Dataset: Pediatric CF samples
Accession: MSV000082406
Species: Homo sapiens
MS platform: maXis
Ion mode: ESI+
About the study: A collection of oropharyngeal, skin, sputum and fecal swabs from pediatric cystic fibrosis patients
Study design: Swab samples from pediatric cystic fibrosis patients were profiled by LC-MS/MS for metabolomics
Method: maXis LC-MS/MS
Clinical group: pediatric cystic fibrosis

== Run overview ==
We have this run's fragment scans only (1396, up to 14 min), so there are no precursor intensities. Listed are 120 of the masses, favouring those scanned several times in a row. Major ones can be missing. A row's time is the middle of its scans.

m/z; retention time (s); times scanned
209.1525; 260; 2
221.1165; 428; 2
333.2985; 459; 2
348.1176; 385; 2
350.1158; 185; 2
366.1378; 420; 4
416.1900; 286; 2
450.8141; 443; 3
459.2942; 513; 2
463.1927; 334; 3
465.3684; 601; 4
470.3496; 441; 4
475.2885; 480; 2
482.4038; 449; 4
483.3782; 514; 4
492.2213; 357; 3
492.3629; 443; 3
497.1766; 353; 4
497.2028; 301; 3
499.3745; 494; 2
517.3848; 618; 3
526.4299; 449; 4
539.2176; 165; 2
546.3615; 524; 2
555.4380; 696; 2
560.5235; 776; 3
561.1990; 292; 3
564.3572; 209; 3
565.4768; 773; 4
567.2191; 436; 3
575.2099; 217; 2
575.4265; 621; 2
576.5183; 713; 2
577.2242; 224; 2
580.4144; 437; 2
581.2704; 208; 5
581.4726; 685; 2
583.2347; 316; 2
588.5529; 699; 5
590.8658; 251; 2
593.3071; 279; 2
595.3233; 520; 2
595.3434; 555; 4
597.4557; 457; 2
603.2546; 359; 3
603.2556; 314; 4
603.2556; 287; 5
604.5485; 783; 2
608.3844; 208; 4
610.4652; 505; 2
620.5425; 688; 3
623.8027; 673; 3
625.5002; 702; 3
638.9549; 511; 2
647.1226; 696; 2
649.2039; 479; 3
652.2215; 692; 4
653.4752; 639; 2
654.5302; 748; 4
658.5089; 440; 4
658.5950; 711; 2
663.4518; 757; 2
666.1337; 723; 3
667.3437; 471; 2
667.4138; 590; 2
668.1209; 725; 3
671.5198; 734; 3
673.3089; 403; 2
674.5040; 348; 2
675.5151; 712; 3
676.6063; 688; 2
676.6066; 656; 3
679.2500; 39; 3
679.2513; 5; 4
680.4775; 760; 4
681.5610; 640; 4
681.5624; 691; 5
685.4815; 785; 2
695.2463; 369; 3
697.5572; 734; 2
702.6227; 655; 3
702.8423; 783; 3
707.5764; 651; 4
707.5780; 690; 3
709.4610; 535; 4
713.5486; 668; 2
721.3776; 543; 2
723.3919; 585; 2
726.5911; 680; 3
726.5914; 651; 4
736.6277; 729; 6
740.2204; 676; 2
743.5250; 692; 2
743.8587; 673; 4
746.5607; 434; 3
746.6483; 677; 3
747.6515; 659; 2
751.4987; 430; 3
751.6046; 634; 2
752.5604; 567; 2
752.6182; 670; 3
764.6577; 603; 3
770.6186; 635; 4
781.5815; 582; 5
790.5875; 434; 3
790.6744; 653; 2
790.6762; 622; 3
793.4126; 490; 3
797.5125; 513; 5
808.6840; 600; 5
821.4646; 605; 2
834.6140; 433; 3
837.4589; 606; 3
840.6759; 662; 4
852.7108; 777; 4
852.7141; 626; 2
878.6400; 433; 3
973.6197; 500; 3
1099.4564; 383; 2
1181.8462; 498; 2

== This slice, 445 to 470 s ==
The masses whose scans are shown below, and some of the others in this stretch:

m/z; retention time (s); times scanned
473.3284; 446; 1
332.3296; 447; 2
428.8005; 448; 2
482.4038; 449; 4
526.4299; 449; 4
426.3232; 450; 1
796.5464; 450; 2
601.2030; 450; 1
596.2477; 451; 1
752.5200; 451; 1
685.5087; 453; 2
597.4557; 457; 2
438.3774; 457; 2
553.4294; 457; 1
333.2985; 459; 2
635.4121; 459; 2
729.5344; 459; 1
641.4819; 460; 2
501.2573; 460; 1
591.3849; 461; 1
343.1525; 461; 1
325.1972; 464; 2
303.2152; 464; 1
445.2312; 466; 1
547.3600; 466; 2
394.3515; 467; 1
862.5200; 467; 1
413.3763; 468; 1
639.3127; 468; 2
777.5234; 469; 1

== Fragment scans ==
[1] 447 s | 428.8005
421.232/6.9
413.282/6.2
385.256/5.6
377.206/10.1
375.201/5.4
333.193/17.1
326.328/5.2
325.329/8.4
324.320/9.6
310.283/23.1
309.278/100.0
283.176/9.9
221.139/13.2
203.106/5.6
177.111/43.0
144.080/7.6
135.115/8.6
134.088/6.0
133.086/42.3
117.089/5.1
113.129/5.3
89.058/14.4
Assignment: Low-mass fragments fit 144.080 C10H10N+, 133.086 C6H13O3+. Commonly read as 133.086 (polyethylene glycol unit), though other structures fit. No confident formula. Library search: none.

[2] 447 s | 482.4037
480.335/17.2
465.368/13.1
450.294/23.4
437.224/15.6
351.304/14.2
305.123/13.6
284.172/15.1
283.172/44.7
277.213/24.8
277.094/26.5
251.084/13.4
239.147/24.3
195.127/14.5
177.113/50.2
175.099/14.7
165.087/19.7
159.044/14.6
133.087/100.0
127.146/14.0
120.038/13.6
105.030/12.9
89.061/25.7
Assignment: Ion formula C25H56NO7+; adduct and structure open. This scan alone may not settle the call.

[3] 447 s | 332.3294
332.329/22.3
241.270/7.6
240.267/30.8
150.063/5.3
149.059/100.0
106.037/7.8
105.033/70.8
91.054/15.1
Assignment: Ion formula probably C23H42N+. Much of the strong signal is not assigned to this ion.

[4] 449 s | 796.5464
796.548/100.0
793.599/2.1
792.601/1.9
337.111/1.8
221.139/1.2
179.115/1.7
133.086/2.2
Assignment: Ion formula probably C44H79NO9P+. This scan alone may not settle the call.

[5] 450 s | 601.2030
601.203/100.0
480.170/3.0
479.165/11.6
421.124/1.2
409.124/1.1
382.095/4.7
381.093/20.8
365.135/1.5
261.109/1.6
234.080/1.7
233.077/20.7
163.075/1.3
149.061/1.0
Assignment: Ion formula probably C32H34NaO10+. This scan alone may not settle the call.
Peak assignments: 163.075 = C10H11O2+ | 233.077 = C11H14NaO4+ | 261.109 = C13H18NaO4+ | 365.135 = C20H22NaO5+ | 381.093 = C19H18NaO7+ | 409.124 = C21H22NaO7+ | 421.124 = C22H22NaO7+ | 479.165 = C25H28NaO8+ | 601.203 = C32H34NaO10+ (precursor)

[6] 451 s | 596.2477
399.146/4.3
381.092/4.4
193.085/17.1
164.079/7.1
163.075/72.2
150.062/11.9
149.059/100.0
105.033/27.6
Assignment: C32H38NO10+; most likely C32H34O10 as [M+NH4]+. No structure assigned.
Peak assignments: 105.033 = C7H5O+ | 149.059 = C9H9O2+ | 163.075 = C10H11O2+ | 193.085 = C11H13O3+

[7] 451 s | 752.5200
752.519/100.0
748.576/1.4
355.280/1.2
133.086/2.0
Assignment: Ion formula probably C42H75NO8P+. This scan alone may not settle the call.

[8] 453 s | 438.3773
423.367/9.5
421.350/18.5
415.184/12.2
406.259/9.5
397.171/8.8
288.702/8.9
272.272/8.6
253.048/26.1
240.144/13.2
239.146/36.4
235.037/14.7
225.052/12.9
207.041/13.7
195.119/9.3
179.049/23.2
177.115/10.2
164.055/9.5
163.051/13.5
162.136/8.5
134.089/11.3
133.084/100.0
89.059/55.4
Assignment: C23H52NO6+; most likely C23H48O6 as [M+NH4]+. No structure assigned. Much of the strong signal is not assigned to this ion.

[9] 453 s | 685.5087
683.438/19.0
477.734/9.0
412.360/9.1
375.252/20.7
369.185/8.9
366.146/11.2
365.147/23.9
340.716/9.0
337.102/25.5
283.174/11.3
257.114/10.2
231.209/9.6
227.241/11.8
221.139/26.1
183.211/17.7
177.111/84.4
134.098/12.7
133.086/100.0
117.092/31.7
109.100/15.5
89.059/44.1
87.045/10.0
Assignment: Ion formula probably C35H73O12+. Likely class: Organooxygen compounds.
Peak assignments: 87.045 = C4H7O2+ | 89.059 = C4H9O2+ | 109.100 = C8H13+ | 117.092 = C6H13O2+ | 133.086 = C6H13O3+ | 177.111 = C8H17O4+ | 183.211 = C13H27+ | 283.174 = C12H27O7+ | 375.252 = C23H35O4+
Candidates for C35H72O12 [M+H]+, with the chance of each: 0.13 CCCCCCCCCCCCCOCCOCCOCCOCCOCCOCCOCCOCCOCCOCCOCCO | 0.04 CC(C)CCCCCCCCCCOCCOCCOCCOCCOCCOCCOCCOCCOCCOCCOCCO | 0.83 other

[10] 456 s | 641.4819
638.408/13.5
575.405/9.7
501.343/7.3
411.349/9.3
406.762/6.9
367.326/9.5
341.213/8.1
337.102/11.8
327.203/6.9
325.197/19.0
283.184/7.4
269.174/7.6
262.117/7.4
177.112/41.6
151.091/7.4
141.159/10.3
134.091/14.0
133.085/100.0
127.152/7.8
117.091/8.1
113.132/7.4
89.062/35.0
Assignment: C33H69O11+; most likely C33H68O11 as [M+H]+. No structure assigned. Likely class: Organooxygen compounds.
Peak assignments: 113.132 = C8H17+ | 117.091 = C6H13O2+ | 133.085 = C6H13O3+ | 177.112 = C8H17O4+ | 269.174 = C15H25O4+
Candidates for C33H68O11 [M+H]+, with the chance of each: 0.20 C13-Alcohol-10-ethoxylate, CCCCCCCCCCCCCOCCOCCOCCOCCOCCOCCOCCOCCOCCOCCO | 0.80 other

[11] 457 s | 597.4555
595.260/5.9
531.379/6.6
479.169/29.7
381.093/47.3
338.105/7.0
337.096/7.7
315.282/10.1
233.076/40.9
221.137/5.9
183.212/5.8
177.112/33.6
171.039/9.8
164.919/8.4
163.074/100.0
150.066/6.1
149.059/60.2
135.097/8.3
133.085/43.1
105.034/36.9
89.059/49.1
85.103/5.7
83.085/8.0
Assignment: Ion formula probably C31H65O10+. This scan alone may not settle the call.
Peak assignments: 83.085 = C6H11+ | 89.059 = C4H9O2+ | 105.034 = C7H5O+ | 133.085 = C6H13O3+ | 149.059 = C9H9O2+ | 163.074 = C10H11O2+ | 177.112 = C8H17O4+

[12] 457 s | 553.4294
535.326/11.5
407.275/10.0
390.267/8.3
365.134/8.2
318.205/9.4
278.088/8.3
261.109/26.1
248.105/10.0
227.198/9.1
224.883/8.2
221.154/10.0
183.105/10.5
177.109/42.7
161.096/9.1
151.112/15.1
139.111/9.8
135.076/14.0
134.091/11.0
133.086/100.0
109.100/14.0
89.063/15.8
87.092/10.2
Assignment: Ion formula probably C29H61O9+. This scan alone may not settle the call. Much of the strong signal is not assigned to this ion.

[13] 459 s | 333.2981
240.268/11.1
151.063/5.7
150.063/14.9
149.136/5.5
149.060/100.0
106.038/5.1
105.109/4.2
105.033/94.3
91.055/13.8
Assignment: Ion formula probably C19H41O4+. This scan alone may not settle the call.

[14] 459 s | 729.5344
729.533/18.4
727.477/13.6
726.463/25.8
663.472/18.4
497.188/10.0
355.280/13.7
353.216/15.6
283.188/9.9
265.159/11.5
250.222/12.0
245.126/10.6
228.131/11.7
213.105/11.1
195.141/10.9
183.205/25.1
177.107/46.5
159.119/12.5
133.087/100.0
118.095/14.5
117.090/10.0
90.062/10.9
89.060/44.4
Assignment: Ion formula probably C37H77O13+. This scan alone may not settle the call. Much of the strong signal is not assigned to this ion.

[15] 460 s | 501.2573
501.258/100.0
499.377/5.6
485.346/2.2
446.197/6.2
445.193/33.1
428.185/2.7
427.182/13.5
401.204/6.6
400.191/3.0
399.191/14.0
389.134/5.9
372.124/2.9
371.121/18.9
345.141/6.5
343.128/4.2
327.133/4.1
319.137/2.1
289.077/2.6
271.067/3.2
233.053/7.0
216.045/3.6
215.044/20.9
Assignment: Tentative formulas, best first: C23H43NaO8P+ 0.20. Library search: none.

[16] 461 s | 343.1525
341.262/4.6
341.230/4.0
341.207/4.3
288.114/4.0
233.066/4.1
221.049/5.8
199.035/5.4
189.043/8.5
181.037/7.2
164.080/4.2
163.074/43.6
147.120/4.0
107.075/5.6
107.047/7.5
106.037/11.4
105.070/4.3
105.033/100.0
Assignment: [M+H]+ of C20H22O5; a weak lead is Di(propylene glycol) dibenzoate, CC(COCC(C)OC(=O)c1ccccc1)OC(=O)c1ccccc1 or something close to it.
Peak assignments: 105.033 = C7H5O+ | 105.070 = C8H9+
Candidates for C20H22O5 [M+H]+, with the chance of each: 0.26 Di(propylene glycol) dibenzoate, CC(COCC(C)OC(=O)c1ccccc1)OC(=O)c1ccccc1 | 0.74 other

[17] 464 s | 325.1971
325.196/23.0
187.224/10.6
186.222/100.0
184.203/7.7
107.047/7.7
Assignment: Ion formula C16H30NaO5+; adduct and structure open. Another ion of the same compound would help confirm this. Much of the strong signal is not assigned to this ion.

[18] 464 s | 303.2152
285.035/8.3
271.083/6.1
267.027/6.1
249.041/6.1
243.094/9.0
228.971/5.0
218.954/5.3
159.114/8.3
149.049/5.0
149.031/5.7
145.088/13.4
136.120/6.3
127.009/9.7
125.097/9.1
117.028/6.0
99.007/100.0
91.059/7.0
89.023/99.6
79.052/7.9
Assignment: Ion formula probably C16H31O5+. Another ion of the same compound would help confirm this.
Peak assignments: 89.023 = C3H5O3+ | 99.007 = C4H3O3+

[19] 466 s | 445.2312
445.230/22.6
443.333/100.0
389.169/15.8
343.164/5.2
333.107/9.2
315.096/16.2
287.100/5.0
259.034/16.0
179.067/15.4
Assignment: Ion formula probably C20H39NaO7P+.

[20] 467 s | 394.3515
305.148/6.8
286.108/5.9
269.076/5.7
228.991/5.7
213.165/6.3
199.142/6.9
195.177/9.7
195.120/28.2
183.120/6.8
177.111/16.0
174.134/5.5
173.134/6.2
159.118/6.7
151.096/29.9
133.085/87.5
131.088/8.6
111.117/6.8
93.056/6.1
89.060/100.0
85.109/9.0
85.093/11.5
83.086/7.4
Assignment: Ion formula probably C21H48NO5+.
Peak assignments: 111.117 = C8H15+ | 151.096 = C6H15O4+
Candidates for C21H44O5 [M+NH4]+, with the chance of each: 0.20 2-[2-[2-(2-tridecoxyethoxy)ethoxy]ethoxy]ethanol, CCCCCCCCCCCCCOCCOCCOCCOCCO | 0.80 other

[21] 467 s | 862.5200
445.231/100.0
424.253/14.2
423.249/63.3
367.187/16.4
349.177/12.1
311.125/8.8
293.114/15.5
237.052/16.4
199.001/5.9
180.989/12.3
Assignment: [2M+NH4]+ of C20H39O7P; best candidate, uncertain: dibutyl 2-dibutoxyphosphorylbutanedioate, CCCCOC(=O)CC(C(=O)OCCCC)P(=O)(OCCCC)OCCCC. Another ion of the same compound would help confirm this.
Peak assignments: 180.989 = C4H6O6P+ | 237.052 = C8H14O6P+ | 293.114 = C12H22O6P+ | 311.125 = C12H24O7P+ | 367.187 = C16H32O7P+ | 423.249 = C20H40O7P+ | 445.231 = C22H38O7P+

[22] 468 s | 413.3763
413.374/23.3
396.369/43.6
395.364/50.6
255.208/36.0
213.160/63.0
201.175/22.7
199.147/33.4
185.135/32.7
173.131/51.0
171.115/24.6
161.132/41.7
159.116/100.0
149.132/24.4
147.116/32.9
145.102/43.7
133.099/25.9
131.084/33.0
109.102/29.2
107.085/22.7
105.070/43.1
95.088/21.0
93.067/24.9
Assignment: Ion formula C29H49O+; adduct and structure open.

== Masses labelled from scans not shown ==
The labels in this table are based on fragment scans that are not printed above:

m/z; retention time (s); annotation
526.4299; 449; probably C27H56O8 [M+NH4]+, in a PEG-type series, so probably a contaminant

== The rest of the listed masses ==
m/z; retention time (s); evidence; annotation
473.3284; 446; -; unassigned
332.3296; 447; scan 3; tentatively C23H42N+ (the spectrum may be mixed)
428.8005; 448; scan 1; unassigned
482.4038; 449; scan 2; probably C25H56NO7+, in a PEG-type series, so probably a contaminant
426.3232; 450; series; likely a PEG-type polymer or detergent, in a series 44.026 Da apart in neutral mass
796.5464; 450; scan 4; tentatively C44H79NO9P+
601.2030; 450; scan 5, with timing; probably [M+Na]+ of the molecule that gives 596.2477 (C32H34O10)
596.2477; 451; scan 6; probably C32H34O10 [M+NH4]+
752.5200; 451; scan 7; tentatively C42H75NO8P+
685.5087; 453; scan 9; tentatively C35H73O12+
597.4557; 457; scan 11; tentatively C31H65O10+
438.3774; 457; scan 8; probably C23H48O6 [M+NH4]+ (the spectrum may be mixed), in a PEG-type series, so probably a contaminant
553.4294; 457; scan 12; tentatively C29H61O9+ (the spectrum may be mixed)
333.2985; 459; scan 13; tentatively C19H41O4+
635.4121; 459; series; likely a PEG-type polymer or detergent, in a series 44.026 Da apart in neutral mass
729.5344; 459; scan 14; tentatively C37H77O13+ (the spectrum may be mixed)
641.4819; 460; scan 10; probably C33H68O11 [M+H]+
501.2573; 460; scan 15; unassigned
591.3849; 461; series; likely a PEG-type polymer or detergent, in a series 44.026 Da apart in neutral mass
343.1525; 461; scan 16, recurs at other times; tentatively Di(propylene glycol) dibenzoate or an isomer, C20H22O5 [M+H]+, usually a lab contaminant (perhaps background, or a peak's tail)
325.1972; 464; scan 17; probably C16H30NaO5+ (the spectrum may be mixed)
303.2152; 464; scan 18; tentatively C16H31O5+
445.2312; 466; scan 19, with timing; probably [M+Na]+ of the molecule that gives 862.5200 (tentatively dibutyl 2-dibutoxyphosphorylbutanedioate), usually a lab contaminant
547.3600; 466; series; likely a PEG-type polymer or detergent, in a series 44.026 Da apart in neutral mass
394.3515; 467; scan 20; tentatively C21H48NO5+, in a PEG-type series, so probably a contaminant
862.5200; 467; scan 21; tentatively dibutyl 2-dibutoxyphosphorylbutanedioate, C20H39O7P [2M+NH4]+, usually a lab contaminant
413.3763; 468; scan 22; probably C29H49O+
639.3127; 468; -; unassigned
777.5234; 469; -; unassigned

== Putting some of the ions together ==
- At 451 s, 2 masses probably come from one molecule, C32H34O10: 596.2477 [M+NH4]+ and 601.2030 [M+Na]+.
- At 467 s, 2 masses probably come from one molecule, tentatively dibutyl 2-dibutoxyphosphorylbutanedioate (C20H39O7P), usually a lab contaminant: 862.5200 [2M+NH4]+ and 445.2312 [M+Na]+.